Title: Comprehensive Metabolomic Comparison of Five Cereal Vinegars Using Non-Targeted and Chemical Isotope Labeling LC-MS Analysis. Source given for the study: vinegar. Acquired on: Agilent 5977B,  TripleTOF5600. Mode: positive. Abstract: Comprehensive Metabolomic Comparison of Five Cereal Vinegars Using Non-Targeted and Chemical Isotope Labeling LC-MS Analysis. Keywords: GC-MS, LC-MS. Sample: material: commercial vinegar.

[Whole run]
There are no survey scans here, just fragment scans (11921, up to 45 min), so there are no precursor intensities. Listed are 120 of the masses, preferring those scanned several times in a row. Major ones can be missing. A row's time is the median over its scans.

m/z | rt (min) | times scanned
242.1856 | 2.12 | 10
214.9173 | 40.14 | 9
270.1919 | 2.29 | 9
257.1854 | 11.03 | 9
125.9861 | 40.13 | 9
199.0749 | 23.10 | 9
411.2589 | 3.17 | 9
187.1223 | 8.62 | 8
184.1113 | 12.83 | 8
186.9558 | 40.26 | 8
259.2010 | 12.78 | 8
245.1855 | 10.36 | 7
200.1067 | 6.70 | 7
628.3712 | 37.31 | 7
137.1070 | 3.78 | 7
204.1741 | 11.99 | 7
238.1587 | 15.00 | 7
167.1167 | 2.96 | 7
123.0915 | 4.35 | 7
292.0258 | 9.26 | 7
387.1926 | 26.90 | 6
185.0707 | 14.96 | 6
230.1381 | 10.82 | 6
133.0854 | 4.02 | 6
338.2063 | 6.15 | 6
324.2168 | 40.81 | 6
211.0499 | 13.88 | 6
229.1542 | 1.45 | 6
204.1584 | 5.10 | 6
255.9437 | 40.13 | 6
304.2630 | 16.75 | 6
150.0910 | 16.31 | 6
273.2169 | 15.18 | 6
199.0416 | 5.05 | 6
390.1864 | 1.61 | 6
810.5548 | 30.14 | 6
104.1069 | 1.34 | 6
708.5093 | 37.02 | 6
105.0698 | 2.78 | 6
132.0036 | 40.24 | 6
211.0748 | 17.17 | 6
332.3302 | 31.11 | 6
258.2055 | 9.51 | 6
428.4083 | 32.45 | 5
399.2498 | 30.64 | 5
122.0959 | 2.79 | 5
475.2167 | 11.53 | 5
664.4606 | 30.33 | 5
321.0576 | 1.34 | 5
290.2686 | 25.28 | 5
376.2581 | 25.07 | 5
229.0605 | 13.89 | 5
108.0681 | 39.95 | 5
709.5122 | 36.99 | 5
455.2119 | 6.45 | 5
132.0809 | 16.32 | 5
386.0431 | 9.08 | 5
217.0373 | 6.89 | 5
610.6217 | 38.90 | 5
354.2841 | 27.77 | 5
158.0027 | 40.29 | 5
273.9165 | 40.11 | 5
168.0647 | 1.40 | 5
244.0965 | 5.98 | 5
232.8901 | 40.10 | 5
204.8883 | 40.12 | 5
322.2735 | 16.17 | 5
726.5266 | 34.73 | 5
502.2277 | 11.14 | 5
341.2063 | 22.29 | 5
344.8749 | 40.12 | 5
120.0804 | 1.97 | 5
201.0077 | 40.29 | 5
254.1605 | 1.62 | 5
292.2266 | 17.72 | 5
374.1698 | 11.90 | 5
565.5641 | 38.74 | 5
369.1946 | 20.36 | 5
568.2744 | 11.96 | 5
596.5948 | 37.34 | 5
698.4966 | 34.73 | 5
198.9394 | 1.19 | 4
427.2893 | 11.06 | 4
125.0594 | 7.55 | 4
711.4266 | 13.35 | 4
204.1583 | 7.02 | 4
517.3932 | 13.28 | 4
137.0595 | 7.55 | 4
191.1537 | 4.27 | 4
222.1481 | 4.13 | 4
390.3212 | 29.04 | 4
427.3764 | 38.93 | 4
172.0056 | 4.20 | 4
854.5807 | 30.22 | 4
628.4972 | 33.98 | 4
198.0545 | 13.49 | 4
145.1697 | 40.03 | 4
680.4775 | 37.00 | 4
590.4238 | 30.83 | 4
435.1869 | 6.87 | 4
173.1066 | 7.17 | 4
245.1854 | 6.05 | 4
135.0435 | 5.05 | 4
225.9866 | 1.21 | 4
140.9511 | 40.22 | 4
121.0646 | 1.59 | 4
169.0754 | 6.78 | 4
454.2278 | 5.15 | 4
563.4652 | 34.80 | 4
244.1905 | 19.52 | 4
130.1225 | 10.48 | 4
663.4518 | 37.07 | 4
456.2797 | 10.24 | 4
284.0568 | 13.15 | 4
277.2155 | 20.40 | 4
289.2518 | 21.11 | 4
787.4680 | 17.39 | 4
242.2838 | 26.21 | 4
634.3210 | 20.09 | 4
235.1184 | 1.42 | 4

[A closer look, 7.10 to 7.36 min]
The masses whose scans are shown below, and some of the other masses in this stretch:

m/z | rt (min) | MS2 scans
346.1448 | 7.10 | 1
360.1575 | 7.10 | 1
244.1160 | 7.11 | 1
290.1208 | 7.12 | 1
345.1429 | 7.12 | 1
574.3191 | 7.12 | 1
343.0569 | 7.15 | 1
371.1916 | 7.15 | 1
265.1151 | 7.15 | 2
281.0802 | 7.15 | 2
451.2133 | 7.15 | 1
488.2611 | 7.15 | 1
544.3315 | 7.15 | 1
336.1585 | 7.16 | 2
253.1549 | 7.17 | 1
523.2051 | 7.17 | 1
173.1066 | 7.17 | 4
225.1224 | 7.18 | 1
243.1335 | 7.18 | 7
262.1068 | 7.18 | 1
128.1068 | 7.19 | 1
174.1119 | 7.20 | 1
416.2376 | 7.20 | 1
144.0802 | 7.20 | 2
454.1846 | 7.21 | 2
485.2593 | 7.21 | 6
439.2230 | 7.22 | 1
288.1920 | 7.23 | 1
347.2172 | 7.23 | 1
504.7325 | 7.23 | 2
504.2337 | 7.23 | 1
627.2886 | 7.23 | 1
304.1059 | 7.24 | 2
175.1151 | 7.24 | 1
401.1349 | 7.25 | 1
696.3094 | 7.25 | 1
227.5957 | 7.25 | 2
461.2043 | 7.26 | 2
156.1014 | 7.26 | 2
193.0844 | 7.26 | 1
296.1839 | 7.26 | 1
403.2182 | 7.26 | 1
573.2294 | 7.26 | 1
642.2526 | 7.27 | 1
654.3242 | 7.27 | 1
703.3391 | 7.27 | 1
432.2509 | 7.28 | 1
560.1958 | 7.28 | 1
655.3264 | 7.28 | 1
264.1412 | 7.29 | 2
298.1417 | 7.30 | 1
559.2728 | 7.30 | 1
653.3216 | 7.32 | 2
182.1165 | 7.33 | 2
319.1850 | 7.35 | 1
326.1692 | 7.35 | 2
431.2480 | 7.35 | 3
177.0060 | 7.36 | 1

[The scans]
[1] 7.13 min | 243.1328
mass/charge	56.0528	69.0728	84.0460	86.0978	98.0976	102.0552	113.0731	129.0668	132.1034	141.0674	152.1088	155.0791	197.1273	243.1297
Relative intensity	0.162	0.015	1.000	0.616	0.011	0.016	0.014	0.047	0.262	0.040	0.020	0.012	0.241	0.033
Tentative composition C11H19N2O4+. Another ion of the same compound would help confirm this. Much of the strong signal is not assigned to this ion.

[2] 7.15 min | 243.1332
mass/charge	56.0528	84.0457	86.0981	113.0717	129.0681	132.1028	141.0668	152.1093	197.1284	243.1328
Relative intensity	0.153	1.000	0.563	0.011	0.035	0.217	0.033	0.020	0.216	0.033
Tentative composition C11H19N2O4+. Another ion of the same compound would help confirm this.

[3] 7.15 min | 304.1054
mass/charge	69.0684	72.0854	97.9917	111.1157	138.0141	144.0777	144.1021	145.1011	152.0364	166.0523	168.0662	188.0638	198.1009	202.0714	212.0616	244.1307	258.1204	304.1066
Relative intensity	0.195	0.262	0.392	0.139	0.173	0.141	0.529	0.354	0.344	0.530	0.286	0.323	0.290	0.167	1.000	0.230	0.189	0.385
Small ions: 168.0662 C8H10NO3+, 145.1011 C11H13+. No formula scored well. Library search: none.

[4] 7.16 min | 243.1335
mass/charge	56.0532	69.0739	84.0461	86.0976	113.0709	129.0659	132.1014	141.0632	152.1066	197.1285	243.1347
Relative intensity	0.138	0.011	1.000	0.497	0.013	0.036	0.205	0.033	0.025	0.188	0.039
Ion formula C11H19N2O4+; adduct and structure open. Much of the strong signal is not assigned to this ion.

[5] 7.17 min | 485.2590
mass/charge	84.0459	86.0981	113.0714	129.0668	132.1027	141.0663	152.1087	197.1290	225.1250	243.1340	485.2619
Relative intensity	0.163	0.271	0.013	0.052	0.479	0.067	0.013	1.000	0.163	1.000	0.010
Tentative composition C22H37N4O8+. Class: Carboxylic acids and derivatives.
Peak assignments:
- 129.0668 = C5H9N2O2+
- 132.1027 = C6H14NO2+
- 141.0663 = C6H9N2O2+
- 197.1290 = C10H17N2O2+
- 225.1250 = C11H17N2O3+
- 243.1340 = C11H19N2O4+
- 485.2619 = C22H37N4O8+ precursor

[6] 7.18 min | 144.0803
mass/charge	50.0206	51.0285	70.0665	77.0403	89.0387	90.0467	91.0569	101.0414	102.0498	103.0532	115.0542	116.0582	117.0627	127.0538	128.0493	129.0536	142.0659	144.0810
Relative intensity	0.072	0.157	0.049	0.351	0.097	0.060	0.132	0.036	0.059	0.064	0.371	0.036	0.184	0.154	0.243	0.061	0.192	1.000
Ion formula C10H10N+; adduct and structure open. May be an in-source fragment.

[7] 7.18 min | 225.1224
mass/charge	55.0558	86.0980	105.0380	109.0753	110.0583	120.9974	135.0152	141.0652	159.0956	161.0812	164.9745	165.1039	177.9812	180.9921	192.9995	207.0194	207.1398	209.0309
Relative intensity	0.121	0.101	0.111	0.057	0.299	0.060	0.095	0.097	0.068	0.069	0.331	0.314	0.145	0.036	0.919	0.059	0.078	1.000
Ion formula C11H17N2O3+; adduct and structure open. Another ion of the same compound would help confirm this. Much of the strong signal is not assigned to this ion.

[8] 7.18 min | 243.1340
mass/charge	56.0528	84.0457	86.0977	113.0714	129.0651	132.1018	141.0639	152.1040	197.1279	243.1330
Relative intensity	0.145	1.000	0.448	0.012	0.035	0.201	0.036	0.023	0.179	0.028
Ion formula C11H19N2O4+; adduct and structure open.

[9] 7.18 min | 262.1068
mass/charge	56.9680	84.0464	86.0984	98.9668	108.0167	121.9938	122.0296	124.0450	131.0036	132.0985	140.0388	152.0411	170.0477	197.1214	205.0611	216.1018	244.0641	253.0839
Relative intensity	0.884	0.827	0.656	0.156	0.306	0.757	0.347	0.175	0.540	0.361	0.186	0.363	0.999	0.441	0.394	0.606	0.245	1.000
Precursor loses CH2O2 to 216.1018. No formula scored well. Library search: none.

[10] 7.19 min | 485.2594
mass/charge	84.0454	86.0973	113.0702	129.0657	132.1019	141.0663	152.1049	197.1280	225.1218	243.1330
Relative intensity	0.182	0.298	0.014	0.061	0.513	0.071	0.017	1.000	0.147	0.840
Tentative composition C22H37N4O8+. Class: Carboxylic acids and derivatives.
Peak assignments:
- 84.0454 = C4H6NO+
- 86.0973 = C5H12N+
- 129.0657 = C5H9N2O2+
- 132.1019 = C6H14NO2+
- 141.0663 = C6H9N2O2+
- 197.1280 = C10H17N2O2+
- 243.1330 = C11H19N2O4+

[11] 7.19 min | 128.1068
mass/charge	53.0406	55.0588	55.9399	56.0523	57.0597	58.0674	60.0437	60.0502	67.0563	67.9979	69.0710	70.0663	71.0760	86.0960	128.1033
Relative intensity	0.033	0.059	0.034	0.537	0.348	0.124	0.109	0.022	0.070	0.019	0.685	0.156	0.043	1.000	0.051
Ion formula C7H14NO+; adduct and structure open.
Peak assignments:
- 60.0437 = C2H6NO+ (loss of C5H8)
- 69.0710 = C5H9+ (loss of C2H5NO)
- 70.0663 = C4H8N+ (loss of C3H6O)
- 86.0960 = C5H12N+ (loss of C2H2O)

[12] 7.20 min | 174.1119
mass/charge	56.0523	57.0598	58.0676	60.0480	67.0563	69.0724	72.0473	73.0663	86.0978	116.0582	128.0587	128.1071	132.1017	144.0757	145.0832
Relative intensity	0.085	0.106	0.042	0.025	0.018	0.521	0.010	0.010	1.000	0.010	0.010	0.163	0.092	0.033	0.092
Ion formula C8H16NO3+; adduct and structure open. Another ion of the same compound would help confirm this.

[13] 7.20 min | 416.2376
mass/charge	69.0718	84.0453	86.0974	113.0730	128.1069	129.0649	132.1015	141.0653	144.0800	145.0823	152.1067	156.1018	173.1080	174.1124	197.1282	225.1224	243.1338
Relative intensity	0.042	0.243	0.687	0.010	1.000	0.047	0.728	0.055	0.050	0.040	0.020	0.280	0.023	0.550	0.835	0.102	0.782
Likely formula C19H33N3O7 ([M+H]+, ion C19H34N3O7+).
Peak assignments:
- 84.0453 = C4H6NO+
- 86.0974 = C5H12N+
- 128.1069 = C7H14NO+
- 129.0649 = C5H9N2O2+
- 132.1015 = C6H14NO2+
- 141.0653 = C6H9N2O2+
- 144.0800 = C10H10N+
- 156.1018 = C8H14NO2+
- 174.1124 = C8H16NO3+
- 197.1282 = C10H17N2O2+
- 225.1224 = C11H17N2O3+
- 243.1338 = C11H19N2O4+

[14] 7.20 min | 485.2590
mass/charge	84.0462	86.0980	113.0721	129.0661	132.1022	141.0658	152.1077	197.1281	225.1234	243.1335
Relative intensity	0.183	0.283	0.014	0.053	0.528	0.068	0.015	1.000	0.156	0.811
Tentative composition C22H37N4O8+. Class: Carboxylic acids and derivatives.
Peak assignments:
- 129.0661 = C5H9N2O2+
- 132.1022 = C6H14NO2+
- 141.0658 = C6H9N2O2+
- 197.1281 = C10H17N2O2+
- 225.1234 = C11H17N2O3+
- 243.1335 = C11H19N2O4+

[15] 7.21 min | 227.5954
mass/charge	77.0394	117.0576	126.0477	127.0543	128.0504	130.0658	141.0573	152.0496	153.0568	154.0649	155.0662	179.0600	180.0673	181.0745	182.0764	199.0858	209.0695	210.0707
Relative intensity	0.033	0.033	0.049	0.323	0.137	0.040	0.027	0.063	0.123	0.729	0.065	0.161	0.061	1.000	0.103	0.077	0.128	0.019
No formula scored well. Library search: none.

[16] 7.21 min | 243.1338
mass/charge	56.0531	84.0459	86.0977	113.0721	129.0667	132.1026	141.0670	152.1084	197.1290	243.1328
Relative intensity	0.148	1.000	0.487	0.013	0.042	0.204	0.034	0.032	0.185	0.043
Precursor loses CH2O2 to 197.1290. Small ions: 132.1026 C6H14NO2+. No formula scored well. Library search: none.

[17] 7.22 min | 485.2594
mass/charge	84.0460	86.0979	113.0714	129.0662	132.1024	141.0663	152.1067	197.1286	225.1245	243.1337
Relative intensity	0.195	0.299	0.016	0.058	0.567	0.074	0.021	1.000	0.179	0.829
Tentative composition C22H37N4O8+.
Peak assignments:
- 129.0662 = C5H9N2O2+
- 132.1024 = C6H14NO2+
- 141.0663 = C6H9N2O2+
- 197.1286 = C10H17N2O2+
- 225.1245 = C11H17N2O3+
- 243.1337 = C11H19N2O4+

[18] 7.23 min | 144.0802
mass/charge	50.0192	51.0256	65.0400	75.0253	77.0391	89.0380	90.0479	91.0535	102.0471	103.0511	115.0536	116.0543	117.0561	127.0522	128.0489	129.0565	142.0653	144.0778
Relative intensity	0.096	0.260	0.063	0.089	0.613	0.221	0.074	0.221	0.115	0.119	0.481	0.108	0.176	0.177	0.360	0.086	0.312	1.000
Tentative formulas, best first: C10H10N+, score 0.94. Assuming C10H10N+: assigned product ions: 128.0489 C9H6N+, 115.0536 C9H7+, 91.0535 C7H7+, 89.0380 C7H5+, 77.0391 C6H5+. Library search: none.

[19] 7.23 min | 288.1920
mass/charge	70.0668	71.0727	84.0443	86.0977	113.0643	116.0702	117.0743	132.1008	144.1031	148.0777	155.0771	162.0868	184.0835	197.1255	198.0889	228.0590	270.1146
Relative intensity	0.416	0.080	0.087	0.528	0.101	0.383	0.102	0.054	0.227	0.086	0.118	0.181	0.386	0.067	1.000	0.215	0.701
Small ions: 144.1031 C7H14NO2+, 116.0702 C5H10NO2+, 84.0443 C4H6NO+. No formula scored well. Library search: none.

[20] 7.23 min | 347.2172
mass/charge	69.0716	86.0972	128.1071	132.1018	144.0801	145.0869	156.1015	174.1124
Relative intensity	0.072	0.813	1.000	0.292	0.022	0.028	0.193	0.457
Ion formula C16H31N2O6+; adduct and structure open. Class: Carboxylic acids and derivatives.
Peak assignments:
- 86.0972 = C5H12N+
- 128.1071 = C7H14NO+
- 132.1018 = C6H14NO2+
- 156.1015 = C8H14NO2+
- 174.1124 = C8H16NO3+

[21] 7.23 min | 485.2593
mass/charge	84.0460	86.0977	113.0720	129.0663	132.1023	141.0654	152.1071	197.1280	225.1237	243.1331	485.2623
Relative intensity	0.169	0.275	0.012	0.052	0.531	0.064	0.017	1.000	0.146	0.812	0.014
Tentative composition C22H37N4O8+. Class: Carboxylic acids and derivatives.
Peak assignments:
- 129.0663 = C5H9N2O2+
- 132.1023 = C6H14NO2+
- 141.0654 = C6H9N2O2+
- 197.1280 = C10H17N2O2+
- 225.1237 = C11H17N2O3+
- 243.1331 = C11H19N2O4+
- 485.2623 = C22H37N4O8+ precursor

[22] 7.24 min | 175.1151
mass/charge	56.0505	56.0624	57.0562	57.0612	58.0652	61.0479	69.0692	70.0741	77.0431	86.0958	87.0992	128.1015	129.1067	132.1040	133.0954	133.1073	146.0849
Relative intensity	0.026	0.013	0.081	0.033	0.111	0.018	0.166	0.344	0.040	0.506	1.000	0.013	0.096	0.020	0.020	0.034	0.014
Ion formula C8H16NO3+; adduct and structure open. What was isolated is the M+1 isotope of that ion.

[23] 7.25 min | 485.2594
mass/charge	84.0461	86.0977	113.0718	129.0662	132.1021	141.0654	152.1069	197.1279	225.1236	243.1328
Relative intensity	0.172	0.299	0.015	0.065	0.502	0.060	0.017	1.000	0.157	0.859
Tentative composition C22H37N4O8+. Class: Carboxylic acids and derivatives.
Peak assignments:
- 129.0662 = C5H9N2O2+
- 132.1021 = C6H14NO2+
- 141.0654 = C6H9N2O2+
- 197.1279 = C10H17N2O2+
- 225.1236 = C11H17N2O3+
- 243.1328 = C11H19N2O4+

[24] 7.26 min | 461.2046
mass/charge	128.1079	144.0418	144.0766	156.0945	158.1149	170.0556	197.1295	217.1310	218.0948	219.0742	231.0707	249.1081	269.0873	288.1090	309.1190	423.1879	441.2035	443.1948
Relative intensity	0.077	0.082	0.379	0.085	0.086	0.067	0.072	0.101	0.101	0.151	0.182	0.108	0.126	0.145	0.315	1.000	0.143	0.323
Precursor loses H2O to 443.1948. Small ions: 128.1079 C7H14NO+. No formula scored well. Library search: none.

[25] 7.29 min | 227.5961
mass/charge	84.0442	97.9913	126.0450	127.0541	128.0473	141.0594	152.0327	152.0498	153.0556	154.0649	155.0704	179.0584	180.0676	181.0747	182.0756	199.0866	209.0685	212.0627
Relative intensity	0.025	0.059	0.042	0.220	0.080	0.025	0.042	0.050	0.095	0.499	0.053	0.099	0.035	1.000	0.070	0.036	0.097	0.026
No formula scored well. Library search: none.

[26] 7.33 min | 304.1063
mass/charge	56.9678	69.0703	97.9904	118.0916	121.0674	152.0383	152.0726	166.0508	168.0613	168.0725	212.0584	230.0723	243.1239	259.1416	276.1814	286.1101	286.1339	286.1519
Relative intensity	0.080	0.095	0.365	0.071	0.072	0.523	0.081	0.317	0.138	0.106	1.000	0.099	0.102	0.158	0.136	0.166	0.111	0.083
Small ions: 69.0703 C5H9+. No formula scored well. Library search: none.

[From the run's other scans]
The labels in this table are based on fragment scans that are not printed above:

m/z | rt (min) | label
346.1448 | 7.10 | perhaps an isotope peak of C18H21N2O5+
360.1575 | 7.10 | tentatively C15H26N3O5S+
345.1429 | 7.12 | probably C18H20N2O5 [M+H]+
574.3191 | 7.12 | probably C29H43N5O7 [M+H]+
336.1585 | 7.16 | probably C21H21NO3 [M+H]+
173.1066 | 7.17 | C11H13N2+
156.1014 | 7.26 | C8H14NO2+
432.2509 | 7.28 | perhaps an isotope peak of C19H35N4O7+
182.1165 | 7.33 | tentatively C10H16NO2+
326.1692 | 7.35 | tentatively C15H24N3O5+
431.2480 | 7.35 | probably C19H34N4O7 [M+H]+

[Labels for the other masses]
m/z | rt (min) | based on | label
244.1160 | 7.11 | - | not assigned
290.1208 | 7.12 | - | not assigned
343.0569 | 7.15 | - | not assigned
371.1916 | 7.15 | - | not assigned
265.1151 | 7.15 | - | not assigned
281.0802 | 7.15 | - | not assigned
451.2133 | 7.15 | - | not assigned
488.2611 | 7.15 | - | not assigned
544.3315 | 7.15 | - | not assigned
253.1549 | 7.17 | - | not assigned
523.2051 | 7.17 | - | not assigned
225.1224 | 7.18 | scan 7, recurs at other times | probably C11H17N2O3+ (the spectrum may be mixed) (perhaps background, or a peak's tail)
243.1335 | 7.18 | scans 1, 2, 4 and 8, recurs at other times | tentatively C11H19N2O4+ (the spectrum may be mixed) (perhaps background, or a peak's tail)
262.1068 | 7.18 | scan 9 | not assigned
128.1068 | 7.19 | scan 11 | C7H14NO+
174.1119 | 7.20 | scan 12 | probably C8H16NO3+
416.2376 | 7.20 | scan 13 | probably C19H33N3O7 [M+H]+
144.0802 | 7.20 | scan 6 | probably C10H10N+
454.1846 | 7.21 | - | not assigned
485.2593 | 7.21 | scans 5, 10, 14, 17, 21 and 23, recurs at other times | tentatively C22H37N4O8+ (perhaps background, or a peak's tail)
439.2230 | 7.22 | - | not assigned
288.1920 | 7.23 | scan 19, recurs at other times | not assigned (perhaps background, or a peak's tail)
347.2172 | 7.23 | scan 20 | C16H31N2O6+
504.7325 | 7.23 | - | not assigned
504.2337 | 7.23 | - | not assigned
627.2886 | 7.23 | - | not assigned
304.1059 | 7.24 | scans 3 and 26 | not assigned
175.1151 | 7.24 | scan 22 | perhaps an isotope peak of C8H16NO3+
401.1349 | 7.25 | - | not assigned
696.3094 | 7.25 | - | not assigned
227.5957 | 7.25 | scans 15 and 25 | not assigned
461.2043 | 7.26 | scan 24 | not assigned
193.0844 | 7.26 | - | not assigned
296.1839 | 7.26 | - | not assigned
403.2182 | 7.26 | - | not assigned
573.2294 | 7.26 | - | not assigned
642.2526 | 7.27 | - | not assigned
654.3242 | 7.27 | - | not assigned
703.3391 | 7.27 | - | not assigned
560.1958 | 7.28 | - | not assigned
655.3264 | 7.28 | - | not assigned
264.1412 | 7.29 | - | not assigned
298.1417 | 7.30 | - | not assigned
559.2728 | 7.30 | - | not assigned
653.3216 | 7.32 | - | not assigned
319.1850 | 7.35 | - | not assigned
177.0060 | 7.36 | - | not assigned